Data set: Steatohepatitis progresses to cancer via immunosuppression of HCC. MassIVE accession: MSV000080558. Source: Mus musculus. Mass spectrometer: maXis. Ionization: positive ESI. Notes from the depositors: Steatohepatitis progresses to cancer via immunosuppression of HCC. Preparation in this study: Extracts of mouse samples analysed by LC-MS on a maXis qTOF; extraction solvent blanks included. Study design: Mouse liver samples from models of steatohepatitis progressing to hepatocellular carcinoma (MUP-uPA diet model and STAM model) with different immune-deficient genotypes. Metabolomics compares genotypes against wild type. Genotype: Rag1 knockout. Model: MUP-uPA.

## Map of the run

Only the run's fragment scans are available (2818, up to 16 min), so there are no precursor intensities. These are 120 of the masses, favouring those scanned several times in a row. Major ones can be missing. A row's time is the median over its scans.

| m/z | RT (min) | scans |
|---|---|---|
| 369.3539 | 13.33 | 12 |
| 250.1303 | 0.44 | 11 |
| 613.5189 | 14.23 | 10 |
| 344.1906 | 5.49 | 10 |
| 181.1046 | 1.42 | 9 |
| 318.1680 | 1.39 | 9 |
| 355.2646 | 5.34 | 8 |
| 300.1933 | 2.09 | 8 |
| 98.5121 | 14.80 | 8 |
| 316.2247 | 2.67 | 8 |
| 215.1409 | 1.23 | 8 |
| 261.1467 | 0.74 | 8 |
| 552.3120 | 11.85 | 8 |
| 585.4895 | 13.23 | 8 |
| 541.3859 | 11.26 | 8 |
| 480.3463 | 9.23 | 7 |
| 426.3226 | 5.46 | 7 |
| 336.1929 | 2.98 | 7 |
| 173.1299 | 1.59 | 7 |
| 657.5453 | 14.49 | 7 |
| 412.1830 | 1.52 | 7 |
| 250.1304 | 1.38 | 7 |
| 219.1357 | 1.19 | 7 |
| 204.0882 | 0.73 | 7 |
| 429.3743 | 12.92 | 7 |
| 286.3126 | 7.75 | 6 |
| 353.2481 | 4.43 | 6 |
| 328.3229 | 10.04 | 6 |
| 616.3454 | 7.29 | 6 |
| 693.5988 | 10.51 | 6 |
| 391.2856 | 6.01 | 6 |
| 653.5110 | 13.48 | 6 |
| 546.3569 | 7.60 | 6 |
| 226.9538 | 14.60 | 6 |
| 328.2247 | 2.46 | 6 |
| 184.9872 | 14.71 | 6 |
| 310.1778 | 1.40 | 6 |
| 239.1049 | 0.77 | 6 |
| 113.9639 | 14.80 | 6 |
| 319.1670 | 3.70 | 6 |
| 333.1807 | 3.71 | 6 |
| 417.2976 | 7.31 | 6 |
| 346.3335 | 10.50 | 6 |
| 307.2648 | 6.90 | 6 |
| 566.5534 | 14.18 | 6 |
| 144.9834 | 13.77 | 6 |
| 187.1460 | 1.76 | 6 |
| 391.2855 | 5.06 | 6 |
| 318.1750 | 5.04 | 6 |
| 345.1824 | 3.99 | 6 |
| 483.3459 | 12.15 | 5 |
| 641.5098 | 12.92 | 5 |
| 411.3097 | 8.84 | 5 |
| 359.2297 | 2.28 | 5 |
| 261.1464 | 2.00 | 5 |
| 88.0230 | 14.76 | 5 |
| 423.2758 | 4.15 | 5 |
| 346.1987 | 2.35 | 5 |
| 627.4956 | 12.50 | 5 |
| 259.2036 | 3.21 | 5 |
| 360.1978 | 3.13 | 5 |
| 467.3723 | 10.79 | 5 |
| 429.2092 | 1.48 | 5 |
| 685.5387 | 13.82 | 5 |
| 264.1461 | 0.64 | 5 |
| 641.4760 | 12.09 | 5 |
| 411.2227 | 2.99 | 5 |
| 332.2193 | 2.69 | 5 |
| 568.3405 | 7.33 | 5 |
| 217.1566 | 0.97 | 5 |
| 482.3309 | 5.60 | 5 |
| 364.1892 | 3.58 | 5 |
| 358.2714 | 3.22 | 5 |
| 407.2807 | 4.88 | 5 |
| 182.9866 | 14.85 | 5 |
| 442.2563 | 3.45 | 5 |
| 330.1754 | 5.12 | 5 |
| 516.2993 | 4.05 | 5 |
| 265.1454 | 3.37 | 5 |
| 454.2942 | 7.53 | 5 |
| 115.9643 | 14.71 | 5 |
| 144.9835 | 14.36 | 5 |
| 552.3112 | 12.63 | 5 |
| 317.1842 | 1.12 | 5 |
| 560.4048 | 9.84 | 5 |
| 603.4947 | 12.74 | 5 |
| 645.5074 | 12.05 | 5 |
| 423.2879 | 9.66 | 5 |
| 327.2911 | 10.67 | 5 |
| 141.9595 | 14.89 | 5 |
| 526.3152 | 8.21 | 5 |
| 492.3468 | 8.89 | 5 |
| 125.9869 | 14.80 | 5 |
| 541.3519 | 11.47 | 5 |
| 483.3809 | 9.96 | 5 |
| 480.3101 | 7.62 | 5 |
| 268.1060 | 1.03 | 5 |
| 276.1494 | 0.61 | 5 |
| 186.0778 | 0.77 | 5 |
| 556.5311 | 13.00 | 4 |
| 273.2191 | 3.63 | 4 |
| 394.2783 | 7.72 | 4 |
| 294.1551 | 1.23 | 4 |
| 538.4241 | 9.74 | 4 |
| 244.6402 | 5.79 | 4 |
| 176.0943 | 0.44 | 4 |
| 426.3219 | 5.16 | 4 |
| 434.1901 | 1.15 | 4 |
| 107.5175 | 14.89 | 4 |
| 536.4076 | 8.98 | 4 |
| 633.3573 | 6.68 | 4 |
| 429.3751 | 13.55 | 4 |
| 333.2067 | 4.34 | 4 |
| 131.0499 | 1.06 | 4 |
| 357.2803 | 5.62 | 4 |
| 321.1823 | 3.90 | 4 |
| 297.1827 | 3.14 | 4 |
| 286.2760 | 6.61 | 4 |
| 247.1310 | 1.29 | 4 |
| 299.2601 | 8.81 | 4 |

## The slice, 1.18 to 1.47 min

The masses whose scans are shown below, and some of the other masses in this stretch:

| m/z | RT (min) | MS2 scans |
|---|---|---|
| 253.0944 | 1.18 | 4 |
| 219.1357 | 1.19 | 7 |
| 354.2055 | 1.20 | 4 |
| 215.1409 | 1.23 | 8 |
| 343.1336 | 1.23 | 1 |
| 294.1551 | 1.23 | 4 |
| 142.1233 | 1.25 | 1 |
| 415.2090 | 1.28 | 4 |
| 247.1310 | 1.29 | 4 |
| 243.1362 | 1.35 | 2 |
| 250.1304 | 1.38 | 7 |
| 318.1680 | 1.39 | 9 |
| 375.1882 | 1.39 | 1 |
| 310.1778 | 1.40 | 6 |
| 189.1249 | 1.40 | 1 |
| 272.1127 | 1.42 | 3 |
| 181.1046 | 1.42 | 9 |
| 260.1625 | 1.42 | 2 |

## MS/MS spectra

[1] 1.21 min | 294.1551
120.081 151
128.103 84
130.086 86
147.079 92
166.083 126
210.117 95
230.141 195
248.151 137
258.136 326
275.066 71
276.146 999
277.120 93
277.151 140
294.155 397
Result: Likely formula C12H23NO7 ([M+H]+, ion C12H24NO7+). Confidence 0.72.
Peak formulas, by exact mass:
- 120.081: C8H10N+
- 130.086: C6H12NO2+ (loss of C6H12O5)
- 230.141: C11H20NO4+ (loss of CH2O2 + H2O)
- 248.151: C11H22NO5+ (loss of CH2O2)
- 258.136: C12H20NO5+ (loss of 2 H2O)
- 276.146: C12H22NO6+ (loss of H2O)
- 294.155: precursor

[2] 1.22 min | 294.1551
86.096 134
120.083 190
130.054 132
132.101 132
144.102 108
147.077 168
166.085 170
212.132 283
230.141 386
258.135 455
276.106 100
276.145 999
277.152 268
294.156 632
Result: Likely formula C12H23NO7 ([M+H]+, ion C12H24NO7+). Confidence 0.81.
Peak formulas, by exact mass:
- 86.096: C5H12N+
- 120.083: C8H10N+
- 132.101: C6H14NO2+ (loss of C6H10O5)
- 144.102: C7H14NO2+ (loss of C5H10O5)
- 230.141: C11H20NO4+ (loss of CH2O2 + H2O)
- 258.135: C12H20NO5+ (loss of 2 H2O)
- 276.145: C12H22NO6+ (loss of H2O)
- 294.156: precursor

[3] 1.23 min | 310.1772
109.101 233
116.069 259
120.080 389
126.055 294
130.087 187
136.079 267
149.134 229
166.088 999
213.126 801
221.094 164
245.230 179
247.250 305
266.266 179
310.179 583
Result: By mass alone: 149.134 C11H17+. Tentative formulas, best first: C15H24N3O4+ 0.09.

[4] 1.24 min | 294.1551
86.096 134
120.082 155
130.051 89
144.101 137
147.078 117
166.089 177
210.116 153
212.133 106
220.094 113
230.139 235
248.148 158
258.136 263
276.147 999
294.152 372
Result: Likely formula C12H23NO7 ([M+H]+, ion C12H24NO7+). Confidence 0.98.
Peak formulas, by exact mass:
- 86.096: C5H12N+
- 120.082: C8H10N+
- 130.051: C5H8NO3+ (loss of C7H16O4)
- 144.101: C7H14NO2+ (loss of C5H10O5)
- 166.089: C9H12NO2+
- 230.139: C11H20NO4+ (loss of CH2O2 + H2O)
- 248.148: C11H22NO5+ (loss of CH2O2)
- 258.136: C12H20NO5+ (loss of 2 H2O)
- 276.147: C12H22NO6+ (loss of H2O)
Chance of each structure for C12H23NO7 [M+H]+:
- CC(C)CC(NC(C=O)C(O)C(O)C(O)CO)C(=O)O 0.07
- CC(C)CC(NCC(=O)C(O)C(O)C(O)CO)C(=O)O 0.06
- other 0.87

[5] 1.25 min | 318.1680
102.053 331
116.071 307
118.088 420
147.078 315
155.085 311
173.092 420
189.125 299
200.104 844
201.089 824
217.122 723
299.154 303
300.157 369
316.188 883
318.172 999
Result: Neutral losses: H2O to 300.157, C5H7NO3 to 189.125. By mass alone: 118.088 C5H12NO2+, 116.071 C5H10NO2+.

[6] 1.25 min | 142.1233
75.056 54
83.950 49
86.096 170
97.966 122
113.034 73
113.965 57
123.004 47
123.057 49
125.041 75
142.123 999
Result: Likely formula C8H15NO ([M+H]+, ion C8H16NO+).

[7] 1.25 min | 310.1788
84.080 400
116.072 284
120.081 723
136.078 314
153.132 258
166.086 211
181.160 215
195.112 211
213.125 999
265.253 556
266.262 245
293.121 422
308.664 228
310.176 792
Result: By mass alone: 116.072 C5H10NO2+, 84.080 C5H10N+.

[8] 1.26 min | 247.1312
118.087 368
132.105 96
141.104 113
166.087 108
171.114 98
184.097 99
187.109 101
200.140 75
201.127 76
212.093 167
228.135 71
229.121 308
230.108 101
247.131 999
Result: Likely formula C10H18N2O5 ([M+H]+, ion C10H19N2O5+). Confidence 0.97. Likely class: Carboxylic acids and derivatives.
Peak formulas, by exact mass:
- 118.087: C5H12NO2+ (loss of C5H7NO3)
- 141.104: C7H13N2O+ (loss of C3H6O4)
- 166.087: C9H12NO2+
- 171.114: C8H15N2O2+ (loss of C2H4O3)
- 184.097: C9H14NO3+ (loss of CH5NO2)
- 187.109: C8H15N2O3+ (loss of C2H4O2)
- 212.093: C10H14NO4+ (loss of H2O + NH3)
- 229.121: C10H17N2O4+ (loss of H2O)
- 247.131: precursor
Chance of each structure for C10H18N2O5 [M+H]+:
- gamma-glutamylvaline, CC(C)C(NC(=O)CCC(N)C(=O)O)C(=O)O 0.15
- other 0.85

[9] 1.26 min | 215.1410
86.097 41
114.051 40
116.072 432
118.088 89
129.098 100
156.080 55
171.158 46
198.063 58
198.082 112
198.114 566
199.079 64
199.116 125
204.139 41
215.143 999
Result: Likely formula C10H18N2O3 ([M+H]+, ion C10H19N2O3+). Confidence 0.92. Likely class: Carboxylic acids and derivatives. A better scan would help confirm this.
Peak formulas, by exact mass:
- 86.097: C5H12N+ (loss of C5H7NO3)
- 116.072: C5H10NO2+ (loss of C5H9NO)
- 118.088: C5H12NO2+ (loss of C5H7NO)
- 198.114: C10H16NO3+ (loss of NH3)
- 215.143: precursor

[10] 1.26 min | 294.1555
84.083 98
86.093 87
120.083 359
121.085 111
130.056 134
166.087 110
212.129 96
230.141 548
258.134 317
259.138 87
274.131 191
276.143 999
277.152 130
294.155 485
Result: Likely formula C12H23NO7 ([M+H]+, ion C12H24NO7+). Confidence 0.95.
Peak formulas, by exact mass:
- 120.083: C8H10N+
- 166.087: C9H12NO2+
- 212.129: C11H18NO3+
- 230.141: C11H20NO4+ (loss of CH2O2 + H2O)
- 258.134: C12H20NO5+ (loss of 2 H2O)
- 276.143: C12H22NO6+ (loss of H2O)
- 294.155: precursor
Chance of each structure for C12H23NO7 [M+H]+:
- CC(C)CC(NC(C=O)C(O)C(O)C(O)CO)C(=O)O 0.32
- CCC(C)C(NC(C=O)C(O)C(O)C(O)CO)C(=O)O (in silico) 0.07
- other 0.61

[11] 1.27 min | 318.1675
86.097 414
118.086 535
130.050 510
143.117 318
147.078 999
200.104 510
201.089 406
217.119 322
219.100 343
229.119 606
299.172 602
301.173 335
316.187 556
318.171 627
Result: Ion formula probably C13H24N3O6+. A better scan would help confirm this. Confidence 0.74.
Peak formulas, by exact mass:
- 86.097: C5H12N+
- 118.086: C5H12NO2+
- 130.050: C5H8NO3+ (loss of C8H16N2O3)
- 147.078: C5H11N2O3+ (loss of C8H13NO3)
- 200.104: C8H14N3O3+ (loss of C5H10O3)
- 201.089: C8H13N2O4+ (loss of C5H11NO2)
- 217.119: C9H17N2O4+ (loss of C4H7NO2)
- 219.100: C8H15N2O5+ (loss of C5H9NO)
- 229.119: C10H17N2O4+ (loss of C3H7NO2)
- 318.171: precursor
Chance of each structure for C13H23N3O6 [M+H]+:
- Val-Glu-Ala, CC(NC(=O)C(CCC(=O)O)NC(=O)C(N)C(C)C)C(=O)O 0.12
- other 0.88

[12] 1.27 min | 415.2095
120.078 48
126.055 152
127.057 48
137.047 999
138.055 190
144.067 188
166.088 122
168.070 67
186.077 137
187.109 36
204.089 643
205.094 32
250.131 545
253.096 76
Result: Tentative formulas, best first: C19H31N2O8+ 0.11.

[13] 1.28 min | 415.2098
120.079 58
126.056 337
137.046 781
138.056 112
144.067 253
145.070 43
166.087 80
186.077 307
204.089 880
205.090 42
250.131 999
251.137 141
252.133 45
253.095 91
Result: Unassigned.

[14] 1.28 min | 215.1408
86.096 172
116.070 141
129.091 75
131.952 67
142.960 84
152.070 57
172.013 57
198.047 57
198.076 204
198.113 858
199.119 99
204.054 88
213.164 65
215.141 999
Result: Likely formula C10H18N2O3 ([M+H]+, ion C10H19N2O3+). Confidence 0.91. Likely class: Carboxylic acids and derivatives. A better scan would help confirm this.
Peak formulas, by exact mass:
- 86.096: C5H12N+ (loss of C5H7NO3)
- 116.070: C5H10NO2+ (loss of C5H9NO)
- 129.091: C7H13O2+ (loss of C3H6N2O)
- 152.070: C8H10NO2+
- 198.113: C10H16NO3+ (loss of NH3)
- 215.141: precursor

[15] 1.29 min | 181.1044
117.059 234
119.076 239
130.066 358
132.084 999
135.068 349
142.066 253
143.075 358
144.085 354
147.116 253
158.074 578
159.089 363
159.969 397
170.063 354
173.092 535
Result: Neutral losses: H2S to 147.116.

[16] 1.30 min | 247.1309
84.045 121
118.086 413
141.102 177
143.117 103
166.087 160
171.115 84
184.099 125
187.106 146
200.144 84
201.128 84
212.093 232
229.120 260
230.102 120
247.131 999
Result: Likely formula C10H18N2O5 ([M+H]+, ion C10H19N2O5+). Confidence 0.97. Likely class: Carboxylic acids and derivatives.
Peak formulas, by exact mass:
- 84.045: C4H6NO+ (loss of C6H13NO4)
- 118.086: C5H12NO2+ (loss of C5H7NO3)
- 141.102: C7H13N2O+ (loss of C3H6O4)
- 143.117: C7H15N2O+ (loss of C3H4O4)
- 166.087: C9H12NO2+
- 171.115: C8H15N2O2+ (loss of C2H4O3)
- 184.099: C9H14NO3+ (loss of CH5NO2)
- 212.093: C10H14NO4+ (loss of H2O + NH3)
- 229.120: C10H17N2O4+ (loss of H2O)
- 230.102: C10H16NO5+ (loss of NH3)
- 247.131: precursor
Chance of each structure for C10H18N2O5 [M+H]+:
- gamma-glutamylvaline, CC(C)C(NC(=O)CCC(N)C(=O)O)C(=O)O 0.15
- other 0.85

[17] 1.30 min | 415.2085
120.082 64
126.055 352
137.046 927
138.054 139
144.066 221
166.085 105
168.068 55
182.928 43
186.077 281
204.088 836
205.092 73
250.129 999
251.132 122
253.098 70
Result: Tentative formulas, best first: C19H31N2O8+ 0.11.

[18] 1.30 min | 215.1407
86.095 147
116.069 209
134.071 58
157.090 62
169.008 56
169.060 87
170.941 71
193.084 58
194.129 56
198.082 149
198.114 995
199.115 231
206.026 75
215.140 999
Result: Ion formula probably C10H19N2O3+. Confidence 0.53.
Peak formulas, by exact mass:
- 86.095: C5H12N+ (loss of C5H7NO3)
- 198.114: C10H16NO3+ (loss of NH3)
- 215.140: precursor

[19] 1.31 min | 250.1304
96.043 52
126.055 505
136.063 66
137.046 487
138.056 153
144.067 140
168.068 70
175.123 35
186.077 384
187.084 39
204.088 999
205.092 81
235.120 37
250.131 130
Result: Tentatively CCOC1OC(CO)C(O)C(O)C1NC(C)=O (C10H19NO6, [M+H]+). Confidence 0.60. Likely class: Organooxygen compounds.
Peak formulas, by exact mass:
- 96.043: C5H6NO+
- 126.055: C6H8NO2+
- 136.063: C4H10NO4+ (loss of C6H10O2)
- 137.046: C4H9O5+ (loss of C6H11NO)
- 138.056: C7H8NO2+
- 144.067: C6H10NO3+ (loss of C4H10O3)
- 168.068: C8H10NO3+
- 186.077: C8H12NO4+
- 204.088: C8H14NO5+ (loss of C2H6O)
- 250.131: precursor
Chance of each structure for C10H19NO6 [M+H]+:
- CCOC1OC(CO)C(O)C(O)C1NC(C)=O 0.60
- other 0.40

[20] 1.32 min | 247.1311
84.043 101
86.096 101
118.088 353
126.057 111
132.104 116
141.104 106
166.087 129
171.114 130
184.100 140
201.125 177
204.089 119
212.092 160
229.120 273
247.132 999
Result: Likely formula C10H18N2O5 ([M+H]+, ion C10H19N2O5+). Confidence 0.95. Likely class: Carboxylic acids and derivatives.
Peak formulas, by exact mass:
- 84.043: C4H6NO+ (loss of C6H13NO4)
- 86.096: C5H12N+ (loss of C5H7NO5)
- 118.088: C5H12NO2+ (loss of C5H7NO3)
- 126.057: C6H8NO2+ (loss of C4H11NO3)
- 132.104: C6H14NO2+ (loss of C4H5NO3)
- 141.104: C7H13N2O+ (loss of C3H6O4)
- 166.087: C9H12NO2+
- 171.114: C8H15N2O2+ (loss of C2H4O3)
- 184.100: C9H14NO3+ (loss of CH5NO2)
- 201.125: C9H17N2O3+ (loss of CH2O2)
- 204.089: C8H14NO5+ (loss of C2H5N)
- 212.092: C10H14NO4+ (loss of H2O + NH3)
- 229.120: C10H17N2O4+ (loss of H2O)
- 247.132: precursor
Chance of each structure for C10H18N2O5 [M+H]+:
- gamma-glutamylvaline, CC(C)C(NC(=O)CCC(N)C(=O)O)C(=O)O 0.15
- other 0.85

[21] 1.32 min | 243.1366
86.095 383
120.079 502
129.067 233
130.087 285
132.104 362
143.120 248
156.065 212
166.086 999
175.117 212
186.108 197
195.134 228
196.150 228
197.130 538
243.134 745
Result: Ion formula probably C11H19N2O4+. A better scan would help confirm this. Confidence 0.70.
Peak formulas, by exact mass:
- 129.067: C5H9N2O2+ (loss of C6H10O2)
- 130.087: C6H12NO2+ (loss of C5H7NO2)
- 132.104: C6H14NO2+ (loss of C5H5NO2)
- 143.120: C7H15N2O+ (loss of C4H4O3)
- 156.065: C7H10NO3+ (loss of C4H9NO)
- 166.086: C9H12NO2+ (loss of C2H7NO2)
- 197.130: C10H17N2O2+ (loss of CH2O2)
- 243.134: precursor
Chance of each structure for C11H18N2O4 [M+H]+:
- Pyroglutamylleucine, CC(C)CC(NC(=O)C1CCC(=O)N1)C(=O)O 0.09
- PyroglutamylIsoleucine, CCC(C)C(NC(=O)C1CCC(=O)N1)C(=O)O 0.03
- other 0.88

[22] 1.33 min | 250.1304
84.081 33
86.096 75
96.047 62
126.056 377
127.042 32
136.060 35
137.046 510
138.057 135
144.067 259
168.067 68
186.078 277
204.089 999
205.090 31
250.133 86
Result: Tentatively CCOC1OC(CO)C(O)C(O)C1NC(C)=O (C10H19NO6, [M+H]+). Confidence 0.60. Likely class: Organooxygen compounds.
Peak formulas, by exact mass:
- 86.096: C5H12N+ (loss of C5H8O6)
- 126.056: C6H8NO2+
- 137.046: C4H9O5+ (loss of C6H11NO)
- 138.057: C7H8NO2+
- 144.067: C6H10NO3+ (loss of C4H10O3)
- 168.067: C8H10NO3+
- 186.078: C8H12NO4+
- 204.089: C8H14NO5+ (loss of C2H6O)
Chance of each structure for C10H19NO6 [M+H]+:
- CCOC1OC(CO)C(O)C(O)C1NC(C)=O 0.60
- other 0.40

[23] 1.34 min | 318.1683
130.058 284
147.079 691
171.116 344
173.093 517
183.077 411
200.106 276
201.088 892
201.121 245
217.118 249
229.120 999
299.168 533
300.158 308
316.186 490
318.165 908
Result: Likely formula C13H23N3O6 ([M+H]+, ion C13H24N3O6+). A better scan would help confirm this. Confidence 0.91.
Peak formulas, by exact mass:
- 173.093: C7H13N2O3+ (loss of C6H11NO3)
- 183.077: C8H11N2O3+ (loss of C5H13NO3)
- 201.088: C8H13N2O4+ (loss of C5H11NO2)
- 217.118: C9H17N2O4+ (loss of C4H7NO2)
- 229.120: C10H17N2O4+ (loss of C3H7NO2)
- 300.158: C13H22N3O5+ (loss of H2O)
- 318.165: precursor

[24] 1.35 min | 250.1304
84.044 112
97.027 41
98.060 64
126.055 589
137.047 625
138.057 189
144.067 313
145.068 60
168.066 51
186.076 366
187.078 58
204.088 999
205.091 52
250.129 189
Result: Tentatively CCOC1OC(CO)C(O)C(O)C1NC(C)=O (C10H19NO6, [M+H]+). Confidence 0.60. Likely class: Organooxygen compounds.
Peak formulas, by exact mass:
- 84.044: C4H6NO+ (loss of C6H14O5)
- 97.027: C5H5O2+
- 98.060: C5H8NO+ (loss of C5H12O5)
- 126.055: C6H8NO2+
- 138.057: C7H8NO2+
- 144.067: C6H10NO3+ (loss of C4H10O3)
- 168.066: C8H10NO3+
- 186.076: C8H12NO4+
- 204.088: C8H14NO5+ (loss of C2H6O)
- 250.129: precursor
Chance of each structure for C10H19NO6 [M+H]+:
- CCOC1OC(CO)C(O)C(O)C1NC(C)=O 0.60
- other 0.40

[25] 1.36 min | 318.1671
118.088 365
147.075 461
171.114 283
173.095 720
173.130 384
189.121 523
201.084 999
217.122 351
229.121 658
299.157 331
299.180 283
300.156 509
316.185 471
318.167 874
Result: Likely formula C13H23N3O6 ([M+H]+, ion C13H24N3O6+). A better scan would help confirm this. Confidence 0.91.
Peak formulas, by exact mass:
- 118.088: C5H12NO2+
- 171.114: C8H15N2O2+ (loss of C5H9NO4)
- 173.130: C8H17N2O2+ (loss of C5H7NO4)
- 229.121: C10H17N2O4+ (loss of C3H7NO2)
- 300.156: C13H22N3O5+ (loss of H2O)
- 318.167: precursor

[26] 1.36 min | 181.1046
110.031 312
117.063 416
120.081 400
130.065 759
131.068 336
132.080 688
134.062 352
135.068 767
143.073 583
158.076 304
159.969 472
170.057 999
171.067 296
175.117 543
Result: No confident match or formula.

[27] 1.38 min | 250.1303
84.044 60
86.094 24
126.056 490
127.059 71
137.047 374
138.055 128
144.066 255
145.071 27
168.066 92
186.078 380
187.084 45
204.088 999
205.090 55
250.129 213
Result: Tentatively CCOC1OC(CO)C(O)C(O)C1NC(C)=O (C10H19NO6, [M+H]+). Confidence 0.61. Likely class: Organooxygen compounds.
Peak formulas, by exact mass:
- 84.044: C4H6NO+ (loss of C6H14O5)
- 126.056: C6H8NO2+
- 137.047: C4H9O5+ (loss of C6H11NO)
- 138.055: C7H8NO2+
- 144.066: C6H10NO3+ (loss of C4H10O3)
- 168.066: C8H10NO3+
- 186.078: C8H12NO4+
- 204.088: C8H14NO5+ (loss of C2H6O)
- 250.129: precursor
Chance of each structure for C10H19NO6 [M+H]+:
- CCOC1OC(CO)C(O)C(O)C1NC(C)=O 0.61
- other 0.39

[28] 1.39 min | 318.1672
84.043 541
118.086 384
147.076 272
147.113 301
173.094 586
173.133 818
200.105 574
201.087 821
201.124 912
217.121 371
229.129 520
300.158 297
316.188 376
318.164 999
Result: Ion formula probably C13H24N3O6+. Confidence 0.54.
Peak formulas, by exact mass:
- 84.043: C4H6NO+
- 118.086: C5H12NO2+
- 147.076: C5H11N2O3+ (loss of C8H13NO3)
- 147.113: C6H15N2O2+ (loss of C7H9NO4)
- 173.094: C7H13N2O3+ (loss of C6H11NO3)
- 200.105: C8H14N3O3+ (loss of C5H10O3)
- 201.087: C8H13N2O4+ (loss of C5H11NO2)
- 201.124: C9H17N2O3+ (loss of C4H7NO3)
- 217.121: C9H17N2O4+ (loss of C4H7NO2)
- 300.158: C13H22N3O5+ (loss of H2O)
- 318.164: precursor

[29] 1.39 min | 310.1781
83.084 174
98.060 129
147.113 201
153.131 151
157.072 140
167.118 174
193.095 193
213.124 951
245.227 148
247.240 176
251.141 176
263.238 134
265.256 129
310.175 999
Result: Likely formula C15H23N3O4 ([M+H]+, ion C15H24N3O4+). A better scan would help confirm this. Confidence 0.70.
Peak formulas, by exact mass:
- 98.060: C5H8NO+
- 147.113: C6H15N2O2+ (loss of C9H9NO2)
- 167.118: C9H15N2O+ (loss of C6H9NO3)
- 213.124: C10H17N2O3+ (loss of C5H7NO)
- 251.141: C13H19N2O3+ (loss of C2H5NO)
- 310.175: precursor
Chance of each structure for C15H23N3O4 [M+H]+:
- Pro-Pro-Pro, O=C(O)C1CCCN1C(=O)C1CCCN1C(=O)C1CCCN1 0.13
- CC(O)C1C(=O)N2CCCC2C(=O)N2CCCC2C(=O)N1C (in silico) 0.03
- other 0.84

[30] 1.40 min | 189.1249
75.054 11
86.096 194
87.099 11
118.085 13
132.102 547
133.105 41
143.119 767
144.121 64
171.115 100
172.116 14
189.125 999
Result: Ion formula C8H17N2O3+; adduct and structure open. Confidence 1.00. Likely class: Carboxylic acids and derivatives.
Peak formulas, by exact mass:
- 86.096: C5H12N+ (loss of C3H5NO3)
- 132.102: C6H14NO2+ (loss of C2H3NO)
- 143.119: C7H15N2O+ (loss of CH2O2)
- 171.115: C8H15N2O2+ (loss of H2O)
- 189.125: precursor

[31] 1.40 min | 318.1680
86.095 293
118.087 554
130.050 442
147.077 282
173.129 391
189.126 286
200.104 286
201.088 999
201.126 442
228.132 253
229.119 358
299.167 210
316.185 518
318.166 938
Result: Likely formula C13H23N3O6 ([M+H]+, ion C13H24N3O6+). A better scan would help confirm this. Confidence 0.92.
Peak formulas, by exact mass:
- 86.095: C5H12N+
- 118.087: C5H12NO2+
- 130.050: C5H8NO3+ (loss of C8H16N2O3)
- 147.077: C5H11N2O3+ (loss of C8H13NO3)
- 173.129: C8H17N2O2+ (loss of C5H7NO4)
- 189.126: C8H17N2O3+ (loss of C5H7NO3)
- 200.104: C8H14N3O3+ (loss of C5H10O3)
- 201.088: C8H13N2O4+ (loss of C5H11NO2)
- 201.126: C9H17N2O3+ (loss of C4H7NO3)
- 229.119: C10H17N2O4+ (loss of C3H7NO2)
- 318.166: precursor

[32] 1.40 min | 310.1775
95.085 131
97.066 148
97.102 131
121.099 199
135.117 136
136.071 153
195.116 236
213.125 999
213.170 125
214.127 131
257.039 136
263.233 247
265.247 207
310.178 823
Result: Likely formula C15H23N3O4 ([M+H]+, ion C15H24N3O4+). A better scan would help confirm this. Confidence 0.72.
Peak formulas, by exact mass:
- 95.085: C7H11+
- 97.066: C6H9O+
- 97.102: C7H13+
- 121.099: C4H13N2O2+ (loss of C11H11NO2)
- 135.117: C10H15+ (loss of C5H9N3O4)
- 136.071: C3H10N3O3+ (loss of C12H14O)
- 213.125: C10H17N2O3+ (loss of C5H7NO)
- 310.178: precursor
Chance of each structure for C15H23N3O4 [M+H]+:
- Pro-Pro-Pro, O=C(O)C1CCCN1C(=O)C1CCCN1C(=O)C1CCCN1 0.15
- CC(O)C1C(=O)N2CCCC2C(=O)N2CCCC2C(=O)N1C (in silico) 0.04
- other 0.81

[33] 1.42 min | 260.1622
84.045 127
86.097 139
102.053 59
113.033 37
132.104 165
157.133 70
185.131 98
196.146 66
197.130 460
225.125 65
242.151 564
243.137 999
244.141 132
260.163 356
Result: Likely formula C11H21N3O4 ([M+H]+, ion C11H22N3O4+). Confidence 0.94. Likely class: Carboxylic acids and derivatives.
Peak formulas, by exact mass:
- 84.045: C4H6NO+ (loss of C7H16N2O3)
- 86.097: C5H12N+ (loss of C6H10N2O4)
- 132.104: C6H14NO2+ (loss of C5H8N2O2)
- 157.133: C8H17N2O+ (loss of C3H5NO3)
- 185.131: C9H17N2O2+ (loss of C2H5NO2)
- 196.146: C10H18N3O+ (loss of CH2O2 + H2O)
- 197.130: C10H17N2O2+ (loss of CH5NO2)
- 225.125: C11H17N2O3+ (loss of H2O + NH3)
- 242.151: C11H20N3O3+ (loss of H2O)
- 243.137: C11H19N2O4+ (loss of NH3)
- 260.163: precursor
Chance of each structure for C11H21N3O4 [M+H]+:
- Gln-Ile, CCC(C)C(NC(=O)C(N)CCC(N)=O)C(=O)O 0.10
- Gln-Leu, CC(C)CC(NC(=O)C(N)CCC(N)=O)C(=O)O 0.06
- other 0.84

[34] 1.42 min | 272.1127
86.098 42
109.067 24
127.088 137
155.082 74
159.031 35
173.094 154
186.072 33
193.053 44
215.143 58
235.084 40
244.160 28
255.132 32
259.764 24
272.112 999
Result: Appears at about the same time as scan 19, and the two masses fit one molecule, C10H19NO6, as [M+H]+ there and [M+Na]+ here. That would make the ion C10H19NNaO6+.

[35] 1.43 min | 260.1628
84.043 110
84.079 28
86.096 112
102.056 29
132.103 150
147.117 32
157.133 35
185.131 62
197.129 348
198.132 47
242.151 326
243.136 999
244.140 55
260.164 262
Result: Likely formula C11H21N3O4 ([M+H]+, ion C11H22N3O4+). Confidence 0.94. Likely class: Carboxylic acids and derivatives.
Peak formulas, by exact mass:
- 84.043: C4H6NO+ (loss of C7H16N2O3)
- 86.096: C5H12N+ (loss of C6H10N2O4)
- 132.103: C6H14NO2+ (loss of C5H8N2O2)
- 185.131: C9H17N2O2+ (loss of C2H5NO2)
- 197.129: C10H17N2O2+ (loss of CH5NO2)
- 242.151: C11H20N3O3+ (loss of H2O)
- 243.136: C11H19N2O4+ (loss of NH3)
- 260.164: precursor
Chance of each structure for C11H21N3O4 [M+H]+:
- Gln-Ile, CCC(C)C(NC(=O)C(N)CCC(N)=O)C(=O)O 0.10
- Gln-Leu, CC(C)CC(NC(=O)C(N)CCC(N)=O)C(=O)O 0.06
- other 0.84

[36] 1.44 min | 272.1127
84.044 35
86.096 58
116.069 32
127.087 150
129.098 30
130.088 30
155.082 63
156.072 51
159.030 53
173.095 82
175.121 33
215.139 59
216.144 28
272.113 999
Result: Comes out with scan 19, and the two masses fit one molecule, C10H19NO6, as [M+H]+ there and [M+Na]+ here. The ion is then C10H19NNaO6+.

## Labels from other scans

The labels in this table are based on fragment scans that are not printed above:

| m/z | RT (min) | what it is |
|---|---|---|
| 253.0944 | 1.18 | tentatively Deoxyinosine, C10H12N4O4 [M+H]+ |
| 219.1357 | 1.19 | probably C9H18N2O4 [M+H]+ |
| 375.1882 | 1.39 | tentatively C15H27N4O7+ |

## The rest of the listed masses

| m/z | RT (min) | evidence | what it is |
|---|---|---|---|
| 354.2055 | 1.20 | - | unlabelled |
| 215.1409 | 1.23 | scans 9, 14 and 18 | probably C10H18N2O3 [M+H]+ |
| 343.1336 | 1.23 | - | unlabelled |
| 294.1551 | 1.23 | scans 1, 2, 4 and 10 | probably C12H23NO7 [M+H]+ |
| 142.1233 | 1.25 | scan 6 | probably C8H15NO [M+H]+ |
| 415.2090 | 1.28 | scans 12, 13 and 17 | unlabelled |
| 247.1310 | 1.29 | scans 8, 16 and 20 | probably C10H18N2O5 [M+H]+ |
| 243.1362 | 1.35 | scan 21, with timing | probably [M+H-NH3]+ of the molecule that gives 260.1625 (C11H21N3O4) |
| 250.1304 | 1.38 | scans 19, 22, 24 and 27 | tentatively CCOC1OC(CO)C(O)C(O)C1NC(C)=O, C10H19NO6 [M+H]+ |
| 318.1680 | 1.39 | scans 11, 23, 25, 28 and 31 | probably C13H23N3O6 [M+H]+ |
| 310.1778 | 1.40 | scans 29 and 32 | probably C15H23N3O4 [M+H]+ |
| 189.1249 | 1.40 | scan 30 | C8H17N2O3+ |
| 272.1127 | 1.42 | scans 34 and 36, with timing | probably [M+Na]+ of the molecule that gives 250.1304 (tentatively CCOC1OC(CO)C(O)C(O)C1NC(C)=O) |
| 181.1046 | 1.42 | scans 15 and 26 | unlabelled |
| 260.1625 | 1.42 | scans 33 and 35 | probably C11H21N3O4 [M+H]+ |

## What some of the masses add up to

- At 1.38 min, 2 masses probably come from one molecule, tentatively CCOC1OC(CO)C(O)C(O)C1NC(C)=O (C10H19NO6): 250.1304 [M+H]+ and 272.1127 [M+Na]+.
- At 1.42 min, 2 masses probably come from one molecule, C11H21N3O4: 260.1625 [M+H]+ and 243.1362 [M+H-NH3]+.